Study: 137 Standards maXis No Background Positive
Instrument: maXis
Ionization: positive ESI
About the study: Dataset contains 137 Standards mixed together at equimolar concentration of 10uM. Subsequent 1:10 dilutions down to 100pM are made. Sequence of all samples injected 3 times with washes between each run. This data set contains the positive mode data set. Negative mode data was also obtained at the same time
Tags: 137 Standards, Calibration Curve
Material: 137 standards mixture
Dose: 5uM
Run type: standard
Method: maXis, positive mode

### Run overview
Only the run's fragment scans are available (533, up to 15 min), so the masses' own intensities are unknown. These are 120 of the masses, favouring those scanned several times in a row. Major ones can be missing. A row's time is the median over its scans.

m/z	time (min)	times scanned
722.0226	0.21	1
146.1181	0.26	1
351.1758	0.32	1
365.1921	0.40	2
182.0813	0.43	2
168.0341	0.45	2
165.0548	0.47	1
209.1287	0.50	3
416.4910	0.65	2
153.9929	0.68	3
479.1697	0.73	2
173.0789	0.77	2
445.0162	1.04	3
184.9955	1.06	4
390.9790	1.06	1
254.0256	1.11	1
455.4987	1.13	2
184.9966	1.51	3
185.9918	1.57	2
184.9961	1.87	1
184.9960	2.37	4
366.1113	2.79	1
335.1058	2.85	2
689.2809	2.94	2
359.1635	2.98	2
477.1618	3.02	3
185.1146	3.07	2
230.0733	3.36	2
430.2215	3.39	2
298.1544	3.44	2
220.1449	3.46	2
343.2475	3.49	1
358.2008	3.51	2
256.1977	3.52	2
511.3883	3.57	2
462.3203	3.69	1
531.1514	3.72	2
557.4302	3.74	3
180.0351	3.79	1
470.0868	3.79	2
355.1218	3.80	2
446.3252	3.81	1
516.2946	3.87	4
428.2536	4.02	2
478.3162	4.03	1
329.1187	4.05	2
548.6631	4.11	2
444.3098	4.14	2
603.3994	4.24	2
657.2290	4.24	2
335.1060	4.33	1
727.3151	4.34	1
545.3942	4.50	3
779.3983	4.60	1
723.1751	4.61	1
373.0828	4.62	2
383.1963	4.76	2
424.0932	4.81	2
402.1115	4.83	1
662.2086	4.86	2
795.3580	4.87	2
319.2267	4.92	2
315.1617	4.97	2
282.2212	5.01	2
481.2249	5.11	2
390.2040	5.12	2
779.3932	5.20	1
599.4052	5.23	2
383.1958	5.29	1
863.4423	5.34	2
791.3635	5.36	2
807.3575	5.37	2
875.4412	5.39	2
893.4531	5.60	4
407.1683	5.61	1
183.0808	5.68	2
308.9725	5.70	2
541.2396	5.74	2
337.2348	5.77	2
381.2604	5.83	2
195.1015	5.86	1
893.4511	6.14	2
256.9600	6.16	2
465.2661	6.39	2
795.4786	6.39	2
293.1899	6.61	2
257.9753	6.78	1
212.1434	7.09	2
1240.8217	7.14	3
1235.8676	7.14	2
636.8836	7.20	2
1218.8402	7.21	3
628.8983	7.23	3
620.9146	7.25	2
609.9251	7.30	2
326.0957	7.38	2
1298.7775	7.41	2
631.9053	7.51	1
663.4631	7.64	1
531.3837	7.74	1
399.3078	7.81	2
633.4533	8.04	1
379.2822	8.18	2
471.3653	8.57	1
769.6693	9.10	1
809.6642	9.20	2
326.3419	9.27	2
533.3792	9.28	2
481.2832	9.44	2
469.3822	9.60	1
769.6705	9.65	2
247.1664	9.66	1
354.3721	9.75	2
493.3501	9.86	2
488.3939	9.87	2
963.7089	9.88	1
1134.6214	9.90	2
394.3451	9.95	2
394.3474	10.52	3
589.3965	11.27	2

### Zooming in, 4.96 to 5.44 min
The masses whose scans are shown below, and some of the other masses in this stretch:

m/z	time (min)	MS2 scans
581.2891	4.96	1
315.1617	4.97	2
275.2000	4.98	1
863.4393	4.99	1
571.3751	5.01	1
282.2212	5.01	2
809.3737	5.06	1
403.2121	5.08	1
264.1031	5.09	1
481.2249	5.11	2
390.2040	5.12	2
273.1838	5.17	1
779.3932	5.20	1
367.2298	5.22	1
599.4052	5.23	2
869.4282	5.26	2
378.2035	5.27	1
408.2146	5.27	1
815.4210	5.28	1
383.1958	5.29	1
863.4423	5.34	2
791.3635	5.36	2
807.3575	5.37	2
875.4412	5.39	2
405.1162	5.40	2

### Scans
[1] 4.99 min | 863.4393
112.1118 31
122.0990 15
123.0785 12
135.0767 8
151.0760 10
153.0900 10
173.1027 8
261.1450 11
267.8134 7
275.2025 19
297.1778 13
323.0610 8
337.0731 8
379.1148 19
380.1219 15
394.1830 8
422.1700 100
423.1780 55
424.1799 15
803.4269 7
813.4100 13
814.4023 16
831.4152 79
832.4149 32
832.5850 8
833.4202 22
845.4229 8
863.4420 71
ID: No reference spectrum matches. Formula: undetermined. Mass differences fit CH4O to 831.4152. Fragments with one fitting formula: 112.1118 C7H14N+.

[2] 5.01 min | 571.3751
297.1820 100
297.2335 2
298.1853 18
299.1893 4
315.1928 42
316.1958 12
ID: Ion formula C36H52NaO4+; adduct and structure open. (p = 0.94).
Annotated peaks:
- 297.1820: C18H26NaO2+

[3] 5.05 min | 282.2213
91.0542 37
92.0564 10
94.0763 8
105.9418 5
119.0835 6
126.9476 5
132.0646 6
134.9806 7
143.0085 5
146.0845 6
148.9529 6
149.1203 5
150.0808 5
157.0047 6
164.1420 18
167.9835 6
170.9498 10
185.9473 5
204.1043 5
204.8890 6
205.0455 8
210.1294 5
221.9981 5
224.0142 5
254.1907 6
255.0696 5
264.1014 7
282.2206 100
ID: [M+H]+ of C20H27N; best candidate, uncertain: Alverine, CCN(CCCc1ccccc1)CCCc1ccccc1.

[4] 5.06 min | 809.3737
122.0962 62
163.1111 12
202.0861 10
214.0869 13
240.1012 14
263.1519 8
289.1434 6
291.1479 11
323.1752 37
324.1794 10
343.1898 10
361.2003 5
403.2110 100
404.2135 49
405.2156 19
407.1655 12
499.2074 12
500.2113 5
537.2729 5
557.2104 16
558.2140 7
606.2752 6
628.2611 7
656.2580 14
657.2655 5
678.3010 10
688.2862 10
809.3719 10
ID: Likely formula C45H52N4O10 ([M+H]+, ion C45H53N4O10+). A better scan would help confirm this. (p = 0.74).
Possible structures for C45H52N4O10 [M+H]+ (probability):
- CCC1=CC2CN(C1)Cc1c([nH]c3ccccc13)C(C(=O)OC)(c1cc3c(cc1OC)N(C)C1C(O)(C(=O)OC)C(OC(C)=O)C4(CC(=O)O)C=CCN5CCC31C54)C2 (in silico) 12%
- none of these 88%
Annotated peaks:
- 122.0962: C8H12N+
- 163.1111: C11H15O+
- 202.0861: C12H12NO2+
- 214.0869: C13H12NO2+
- 240.1012: C15H14NO2+
- 291.1479: C19H19N2O+
- 323.1752: C20H23N2O2+
- 656.2580: C36H38N3O9+
- 657.2655: C38H41O10+
- 809.3719: precursor

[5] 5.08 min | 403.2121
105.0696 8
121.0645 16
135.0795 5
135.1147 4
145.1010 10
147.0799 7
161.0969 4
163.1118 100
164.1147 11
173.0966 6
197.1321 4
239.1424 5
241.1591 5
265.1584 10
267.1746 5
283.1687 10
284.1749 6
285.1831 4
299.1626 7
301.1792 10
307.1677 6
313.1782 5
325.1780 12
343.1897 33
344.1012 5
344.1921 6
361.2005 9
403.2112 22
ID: Ion formula C23H31O6+; adduct and structure open. (p = 1.00).
Annotated peaks:
- 105.0696: C8H9+
- 121.0645: C8H9O+
- 135.0795: C9H11O+
- 145.1010: C11H13+
- 147.0799: C10H11O+
- 161.0969: C11H13O+
- 163.1118: C11H15O+
- 173.0966: C12H13O+
- 197.1321: C15H17+
- 239.1424: C17H19O+
- 241.1591: C17H21O+
- 265.1584: C19H21O+
- 267.1746: C19H23O+
- 283.1687: C19H23O2+
- 285.1831: C19H25O2+
- 299.1626: C19H23O3+
- 301.1792: C19H25O3+
- 307.1677: C21H23O2+
- 313.1782: C20H25O3+ (loss of C3H6O3)
- 325.1780: C21H25O3+ (loss of C2H6O3)
- 343.1897: C21H27O4+ (loss of C2H4O2)
- 361.2005: C21H29O5+ (loss of C2H2O)
- 403.2112: precursor

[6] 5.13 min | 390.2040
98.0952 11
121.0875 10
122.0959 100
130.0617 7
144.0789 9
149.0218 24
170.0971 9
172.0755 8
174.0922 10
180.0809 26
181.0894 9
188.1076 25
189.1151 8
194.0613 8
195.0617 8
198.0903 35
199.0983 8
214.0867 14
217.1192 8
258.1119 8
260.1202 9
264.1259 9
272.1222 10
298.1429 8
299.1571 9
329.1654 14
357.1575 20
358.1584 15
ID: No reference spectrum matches. Formula: undetermined. Fragments with one fitting formula: 170.0971 C12H12N+, 98.0952 C6H12N+.

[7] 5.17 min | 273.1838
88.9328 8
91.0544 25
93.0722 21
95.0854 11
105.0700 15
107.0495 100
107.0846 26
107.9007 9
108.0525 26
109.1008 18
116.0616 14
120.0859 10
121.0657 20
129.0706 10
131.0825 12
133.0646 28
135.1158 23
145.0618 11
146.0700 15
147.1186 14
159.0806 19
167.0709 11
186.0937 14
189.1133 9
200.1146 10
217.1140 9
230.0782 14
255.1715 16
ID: Ion formula C18H25O2+; adduct and structure open. (p = 0.92).
Annotated peaks:
- 91.0544: C7H7+
- 95.0854: C7H11+
- 105.0700: C8H9+
- 107.0495: C7H7O+
- 107.0846: C8H11+
- 109.1008: C8H13+
- 121.0657: C8H9O+
- 129.0706: C10H9+
- 133.0646: C9H9O+
- 135.1158: C10H15+
- 159.0806: C11H11O+

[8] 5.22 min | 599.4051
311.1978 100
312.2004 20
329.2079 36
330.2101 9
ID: [2M+Na]+ of C19H28O2; a weak lead is Testosterone, CC12CCC(=O)C=C1CCC1C2CCC2(C)C(O)CCC12 or something close to it. This ion alone may not settle the call. (p = 0.52).
Annotated peaks:
- 329.2079: C19H30NaO3+

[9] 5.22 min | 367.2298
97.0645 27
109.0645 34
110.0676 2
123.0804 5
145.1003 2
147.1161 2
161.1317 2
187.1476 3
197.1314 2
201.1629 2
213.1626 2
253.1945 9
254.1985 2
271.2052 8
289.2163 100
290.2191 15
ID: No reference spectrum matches. Formula candidates: C21H35O3S+ 0.54; C24H31O3+ 0.15. If C21H35O3S+: peaks explained: 289.2163 C19H29O2+, 271.2052 C19H27O+, 253.1945 C19H25+, 123.0804 C8H11O+, 109.0645 C7H9O+, 97.0645 C6H9O+.

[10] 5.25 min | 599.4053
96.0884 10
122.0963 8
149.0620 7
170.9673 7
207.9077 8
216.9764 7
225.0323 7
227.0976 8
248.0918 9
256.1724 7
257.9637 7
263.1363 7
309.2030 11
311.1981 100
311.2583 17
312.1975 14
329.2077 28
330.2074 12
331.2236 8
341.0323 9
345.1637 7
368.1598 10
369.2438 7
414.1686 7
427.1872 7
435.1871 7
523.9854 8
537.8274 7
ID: [2M+Na]+ of C19H28O2; best candidate, uncertain: Testosterone, CC12CCC(=O)C=C1CCC1C2CCC2(C)C(O)CCC12. This ion alone may not settle the call. (p = 0.55).
Annotated peaks:
- 309.2030: C16H30NaO4+
- 311.2583: C19H35O3+
- 329.2077: C19H30NaO3+
- 369.2438: C24H33O3+

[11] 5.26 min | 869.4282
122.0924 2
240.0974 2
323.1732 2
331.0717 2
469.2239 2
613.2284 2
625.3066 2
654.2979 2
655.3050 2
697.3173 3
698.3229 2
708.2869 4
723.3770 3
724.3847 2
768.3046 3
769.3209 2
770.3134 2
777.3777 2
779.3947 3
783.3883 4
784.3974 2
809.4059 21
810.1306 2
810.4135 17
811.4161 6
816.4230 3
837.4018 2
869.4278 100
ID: Tentative composition C46H62N4NaO11+. (p = 0.56).
Annotated peaks:
- 122.0924: C3H12N3O2+
- 768.3046: C40H47N3NaO11+
- 809.4059: C44H58N4NaO9+ (loss of C2H4O2)
- 837.4018: C45H58N4NaO10+ (loss of CH4O)
- 869.4278: precursor

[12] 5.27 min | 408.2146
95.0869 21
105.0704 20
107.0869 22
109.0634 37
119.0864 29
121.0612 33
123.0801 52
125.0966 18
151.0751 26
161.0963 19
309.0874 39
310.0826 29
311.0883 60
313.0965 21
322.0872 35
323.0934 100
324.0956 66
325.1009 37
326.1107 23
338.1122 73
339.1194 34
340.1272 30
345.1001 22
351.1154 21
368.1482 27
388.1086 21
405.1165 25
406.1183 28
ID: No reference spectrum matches. Formula: undetermined. Fragments with one fitting formula: 119.0864 C9H11+, 107.0869 C8H11+, 105.0704 C8H9+, 95.0869 C7H11+.

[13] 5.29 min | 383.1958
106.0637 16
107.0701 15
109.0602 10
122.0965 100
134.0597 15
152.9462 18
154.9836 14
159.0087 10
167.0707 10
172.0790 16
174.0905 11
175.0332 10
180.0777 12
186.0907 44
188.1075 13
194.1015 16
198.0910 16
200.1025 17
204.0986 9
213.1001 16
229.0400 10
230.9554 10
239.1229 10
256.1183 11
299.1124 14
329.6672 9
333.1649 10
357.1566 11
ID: Likely formula C22H26N2O4 ([M+H]+, ion C22H27N2O4+). (p = 0.80).
Annotated peaks:
- 106.0637: C7H8N+
- 107.0701: C4H11O3+
- 109.0602: C2H9N2O3+
- 122.0965: C8H12N+
- 134.0597: C8H8NO+
- 167.0707: C9H11O3+
- 174.0905: C11H12NO+
- 186.0907: C12H12NO+
- 188.1075: C12H14NO+
- 198.0910: C13H12NO+

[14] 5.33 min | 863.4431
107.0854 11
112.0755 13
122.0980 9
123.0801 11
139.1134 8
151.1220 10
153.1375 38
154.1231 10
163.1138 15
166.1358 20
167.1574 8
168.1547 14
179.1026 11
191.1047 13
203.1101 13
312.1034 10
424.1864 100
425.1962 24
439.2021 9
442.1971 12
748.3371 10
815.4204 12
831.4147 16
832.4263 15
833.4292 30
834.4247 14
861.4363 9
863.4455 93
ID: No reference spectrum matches. Formula: undetermined. Mass differences fit CH2O to 833.4292, CH4O to 831.4147. Fragments with one fitting formula: 107.0854 C8H11+.

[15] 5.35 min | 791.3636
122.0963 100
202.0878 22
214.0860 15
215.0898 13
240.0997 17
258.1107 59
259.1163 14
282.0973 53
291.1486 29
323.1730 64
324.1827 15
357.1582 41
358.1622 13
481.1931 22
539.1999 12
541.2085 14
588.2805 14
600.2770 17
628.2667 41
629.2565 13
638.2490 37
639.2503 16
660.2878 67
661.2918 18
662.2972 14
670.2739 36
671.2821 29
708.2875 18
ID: Likely formula C45H50N4O9 ([M+H]+, ion C45H51N4O9+). (p = 0.75).
Possible structures for C45H50N4O9 [M+H]+ (probability):
- CCC1=CC2CN(C1)Cc1c([nH]c3ccccc13)C(C(=O)OC)(c1cc3c(cc1OC)N(C=O)C1C(O)(C(=O)OC)C(OC(C)=O)C4(CC)C=CCN5C=CC31C54)C2 (in silico) 9%
- CCC1=CC2CN(C1)Cc1c([nH]c3ccccc13)C(C(=O)OC)(c1cc3c(cc1OC)N(C=O)C1C4(OCOC4=O)C(OC(C)=O)C4(CC)C=CCN5CCC31C54)C2 (in silico) 3%
- none of these 88%
Annotated peaks:
- 122.0963: C8H12N+
- 202.0878: C12H12NO2+
- 214.0860: C13H12NO2+
- 282.0973: C13H16NO6+
- 291.1486: C19H19N2O+
- 600.2770: C39H38NO5+
- 638.2490: C36H36N3O8+
- 662.2972: C43H40N3O4+
- 671.2821: C40H39N4O6+
- 708.2875: C40H42N3O9+ (loss of C5H9N)

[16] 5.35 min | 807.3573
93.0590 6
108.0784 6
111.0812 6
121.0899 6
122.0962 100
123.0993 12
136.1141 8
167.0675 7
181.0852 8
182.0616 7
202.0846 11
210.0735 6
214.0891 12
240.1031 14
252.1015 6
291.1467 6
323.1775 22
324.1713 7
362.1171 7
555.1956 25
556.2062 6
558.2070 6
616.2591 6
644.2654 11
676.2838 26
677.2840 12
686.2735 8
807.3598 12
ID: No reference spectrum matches. Formula: undetermined. Fragments with one fitting formula: 122.0962 C8H12N+, 111.0812 C7H11O+.

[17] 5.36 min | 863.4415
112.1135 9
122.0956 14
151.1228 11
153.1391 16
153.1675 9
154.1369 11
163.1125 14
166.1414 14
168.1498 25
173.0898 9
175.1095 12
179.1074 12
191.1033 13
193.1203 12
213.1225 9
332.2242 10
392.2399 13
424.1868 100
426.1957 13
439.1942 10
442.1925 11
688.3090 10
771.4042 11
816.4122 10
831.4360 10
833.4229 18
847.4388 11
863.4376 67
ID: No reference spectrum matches. Formula: undetermined. Fragments with one fitting formula: 163.1125 C11H15O+, 153.1391 C9H17N2+, 151.1228 C9H15N2+.

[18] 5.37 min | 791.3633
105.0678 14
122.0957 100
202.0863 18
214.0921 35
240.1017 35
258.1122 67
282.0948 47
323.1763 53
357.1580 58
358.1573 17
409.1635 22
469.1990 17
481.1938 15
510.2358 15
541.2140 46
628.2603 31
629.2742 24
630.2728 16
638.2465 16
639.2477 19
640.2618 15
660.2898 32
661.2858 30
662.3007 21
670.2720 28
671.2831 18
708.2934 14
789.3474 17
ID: Likely formula C45H50N4O9 ([M+H]+, ion C45H51N4O9+). (p = 0.73).
Possible structures for C45H50N4O9 [M+H]+ (probability):
- CCC1=CC2CN(C1)Cc1c([nH]c3ccccc13)C(C(=O)OC)(c1cc3c(cc1OC)N(C=O)C1C(O)(C(=O)OC)C(OC(C)=O)C4(CC)C=CCN5C=CC31C54)C2 (in silico) 9%
- CCC1=CC2CN(C1)Cc1c([nH]c3ccccc13)C(C(=O)OC)(c1cc3c(cc1OC)N(C=O)C1C4(OCOC4=O)C(OC(C)=O)C4(CC)C=CCN5CCC31C54)C2 (in silico) 3%
- none of these 88%
Annotated peaks:
- 122.0957: C8H12N+
- 202.0863: C12H12NO2+
- 214.0921: C6H16NO7+
- 240.1017: C15H14NO2+
- 258.1122: C15H16NO3+
- 323.1763: C20H23N2O2+
- 638.2465: C36H36N3O8+
- 639.2477: C35H35N4O8+
- 640.2618: C36H38N3O8+
- 662.3007: C43H40N3O4+
- 670.2720: C37H40N3O9+
- 671.2831: C40H39N4O6+

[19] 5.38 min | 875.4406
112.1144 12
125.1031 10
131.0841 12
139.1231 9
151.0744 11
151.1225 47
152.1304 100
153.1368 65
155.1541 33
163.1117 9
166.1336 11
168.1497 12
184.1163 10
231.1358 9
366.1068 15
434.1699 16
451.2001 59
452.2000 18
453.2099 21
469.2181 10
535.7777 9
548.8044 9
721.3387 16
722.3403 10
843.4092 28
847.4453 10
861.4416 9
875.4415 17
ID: Tentative composition C47H63N4O12+. (p = 0.60).
Possible structures for C47H62N4O12 [M+H]+ (probability):
- COC1C=COC2(C)Oc3c(C)c(O)c4c(c3C2=O)C(=O)C(C=NN2CCN(C3CCCC3)CC2)=C(NC(=O)C(C)=CC=CC(C)C(O)C(C)C(O)C(C)C(OC(C)=O)C1C)C4=O 22%
- COC1C=COC2(C)OC3C#CC(=O)c4c(O)c(c(C=NN5CCN(C6CCCC6)CC5)c(O)c4C3=C2O)NC(=O)C(C)=CC=CC(C)C(O)C(C)C(O)C(C)C(OC(C)=O)C1C 9%
- COC1C=COC2(C)Oc3c(C)c(O)c4c(O)c(c(C=NN5CCN(C6CCCC6)CC5)c(O)c4c3C2=O)NC(=O)C(C)=CC=CC(C)C(O)C(C)C(=O)C(C)C(OC(C)=O)C1C 9%
- C=C1C=CC=C(C)C(=O)Nc2c(C=NN3CCN(C4CCCC4)CC3)c(O)c3c4c(c(C)c(O)c3c2O)OC(C)(OC=CC(OC)C(C)C(OC(C)=O)C(C)C(O)C(C)C1O)C4=O 8%
- COC1C=COC2(C)Oc3c(C)c(O)c4c(O)c(c(C=NN5CCN(C6CCCC6)CC5)c(O)c4c3C2=O)NC(=O)C(C)=CC=CC(C)C(=O)C(C)C(O)C(C)C(OC(C)=O)C1C 7%
- none of these 45%
Annotated peaks:
- 131.0841: C10H11+
- 139.1231: C8H15N2+
- 151.0744: C9H11O2+
- 151.1225: C9H15N2+
- 155.1541: C9H19N2+
- 163.1117: C11H15O+
- 166.1336: C9H16N3+
- 168.1497: C9H18N3+
- 366.1068: C19H16N3O5+
- 434.1699: C24H24N3O5+
- 847.4453: C46H63N4O11+ (loss of CO)
- 875.4415: precursor

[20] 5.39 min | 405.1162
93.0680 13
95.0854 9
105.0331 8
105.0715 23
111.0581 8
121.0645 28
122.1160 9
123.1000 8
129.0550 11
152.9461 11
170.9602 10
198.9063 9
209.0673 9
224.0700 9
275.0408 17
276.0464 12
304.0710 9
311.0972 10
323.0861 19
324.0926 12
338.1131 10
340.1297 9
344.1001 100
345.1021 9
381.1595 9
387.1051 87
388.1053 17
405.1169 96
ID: C19H15F3N4O3, seen as [M+H]+; assigned to Tosufloxacin, NC1CCN(c2nc3c(cc2F)c(=O)c(C(=O)O)cn3-c2ccc(F)cc2F)C1. (p = 0.91).
Possible structures for C19H15F3N4O3 [M+H]+ (probability):
- Tosufloxacin, NC1CCN(c2nc3c(cc2F)c(=O)c(C(=O)O)cn3-c2ccc(F)cc2F)C1 91%
- none of these 9%
Annotated peaks:
- 95.0854: C7H11+
- 105.0331: C7H5O+
- 105.0715: C5H10FO+
- 129.0550: C6H9O3+
- 209.0673: C8H9N4O3+
- 304.0710: C15H9F3N3O+
- 338.1131: C16H15F3N3O2+ (loss of C3HNO)
- 344.1001: C18H13F3N3O+ (loss of CH3NO2)
- 387.1051: C19H14F3N4O2+ (loss of H2O)
- 405.1169: precursor

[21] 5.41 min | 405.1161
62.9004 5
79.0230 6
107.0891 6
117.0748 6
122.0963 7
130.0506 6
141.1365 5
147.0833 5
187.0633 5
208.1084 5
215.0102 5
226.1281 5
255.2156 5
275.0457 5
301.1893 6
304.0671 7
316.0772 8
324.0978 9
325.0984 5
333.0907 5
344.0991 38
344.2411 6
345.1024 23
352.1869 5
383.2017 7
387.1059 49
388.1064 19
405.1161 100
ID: [M+H]+ of C19H15F3N4O3; best candidate, uncertain: Tosufloxacin, NC1CCN(c2nc3c(cc2F)c(=O)c(C(=O)O)cn3-c2ccc(F)cc2F)C1. (p = 0.56). Likely class: Diazanaphthalenes.
Possible structures for C19H15F3N4O3 [M+H]+ (probability):
- Tosufloxacin, NC1CCN(c2nc3c(cc2F)c(=O)c(C(=O)O)cn3-c2ccc(F)cc2F)C1 56%
- NC1CCN(c2nc3c(-c4ccc(F)cc4F)cc(C(=O)O)c(=O)n3cc2F)C1 4%
- none of these 40%
Annotated peaks:
- 130.0506: C5H8NO3+
- 316.0772: C17H12F2NO3+ (loss of C2H4FN3)
- 324.0978: C15H13F3N3O2+ (loss of C4H3NO)
- 325.0984: C18H14FN2O3+ (loss of CH2F2N2)
- 344.0991: C18H13F3N3O+ (loss of CH3NO2)
- 345.1024: C18H15F2N2O3+ (loss of CHFN2)
- 387.1059: C19H14F3N4O2+ (loss of H2O)
- 405.1161: precursor

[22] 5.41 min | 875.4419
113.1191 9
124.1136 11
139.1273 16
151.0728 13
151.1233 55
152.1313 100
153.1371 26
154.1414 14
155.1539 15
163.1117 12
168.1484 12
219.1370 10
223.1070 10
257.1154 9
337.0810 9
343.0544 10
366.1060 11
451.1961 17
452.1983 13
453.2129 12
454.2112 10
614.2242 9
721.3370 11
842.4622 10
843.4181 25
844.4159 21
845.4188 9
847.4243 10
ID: Tentative composition C47H63N4O12+. (p = 0.58). Likely class: Naphthofurans.
Possible structures for C47H62N4O12 [M+H]+ (probability):
- COC1C=COC2(C)Oc3c(C)c(O)c4c(c3C2=O)C(=O)C(C=NN2CCN(C3CCCC3)CC2)=C(NC(=O)C(C)=CC=CC(C)C(O)C(C)C(O)C(C)C(OC(C)=O)C1C)C4=O 15%
- COC1C=COC2(C)OC3C#CC(=O)c4c(O)c(c(C=NN5CCN(C6CCCC6)CC5)c(O)c4C3=C2O)NC(=O)C(C)=CC=CC(C)C(O)C(C)C(O)C(C)C(OC(C)=O)C1C 11%
- COC1C=COC2(C)Oc3c(C)c(O)c4c(O)c(c(C=NN5CCN(C6CCCC6)CC5)c(O)c4c3C2=O)NC(=O)C(C)=CC=CC(C)C(O)C(C)C(=O)C(C)C(OC(C)=O)C1C 10%
- C=C1C=CC=C(C)C(=O)Nc2c(C=NN3CCN(C4CCCC4)CC3)c(O)c3c4c(c(C)c(O)c3c2O)OC(C)(OC=CC(OC)C(C)C(OC(C)=O)C(C)C(O)C(C)C1O)C4=O 9%
- COC1C=COC2(C)Oc3c(C)c(O)c4c(O)c(c(C=NN5CCN(C6CCCC6)CC5)c(O)c4c3C2=O)NC(=O)C(C)=CC=CC(C)C(=O)C(C)C(O)C(C)C(OC(C)=O)C1C 8%
- none of these 47%
Annotated peaks:
- 151.1233: C9H15N2+
- 155.1539: C9H19N2+
- 163.1117: C11H15O+
- 168.1484: C9H18N3+
- 219.1370: C14H19O2+
- 223.1070: C11H15N2O3+
- 454.2112: C28H28N3O3+
- 614.2242: C31H36NO12+
- 843.4181: C46H59N4O11+ (loss of CH4O)

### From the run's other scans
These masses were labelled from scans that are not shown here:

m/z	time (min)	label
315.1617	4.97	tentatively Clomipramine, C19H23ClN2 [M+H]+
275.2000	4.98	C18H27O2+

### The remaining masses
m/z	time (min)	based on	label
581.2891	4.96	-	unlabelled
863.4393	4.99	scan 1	unlabelled
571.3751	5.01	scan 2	C36H52NaO4+
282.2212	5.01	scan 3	tentatively Alverine, C20H27N [M+H]+
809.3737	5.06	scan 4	probably C45H52N4O10 [M+H]+
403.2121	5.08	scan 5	C23H31O6+
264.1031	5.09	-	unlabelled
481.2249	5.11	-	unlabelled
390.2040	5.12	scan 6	unlabelled
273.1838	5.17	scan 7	C18H25O2+
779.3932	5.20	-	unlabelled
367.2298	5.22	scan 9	unlabelled
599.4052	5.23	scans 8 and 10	tentatively Testosterone or an isomer, C19H28O2 [2M+Na]+
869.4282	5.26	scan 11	tentatively C46H62N4NaO11+
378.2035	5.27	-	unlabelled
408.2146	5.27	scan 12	unlabelled
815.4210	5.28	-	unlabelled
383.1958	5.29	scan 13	probably C22H26N2O4 [M+H]+
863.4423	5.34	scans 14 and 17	unlabelled
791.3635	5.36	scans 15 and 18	probably C45H50N4O9 [M+H]+
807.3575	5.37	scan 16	unlabelled
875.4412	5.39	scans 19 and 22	tentatively C47H63N4O12+
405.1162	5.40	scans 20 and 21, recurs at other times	Tosufloxacin, C19H15F3N4O3 [M+H]+ (perhaps background, or a peak's tail)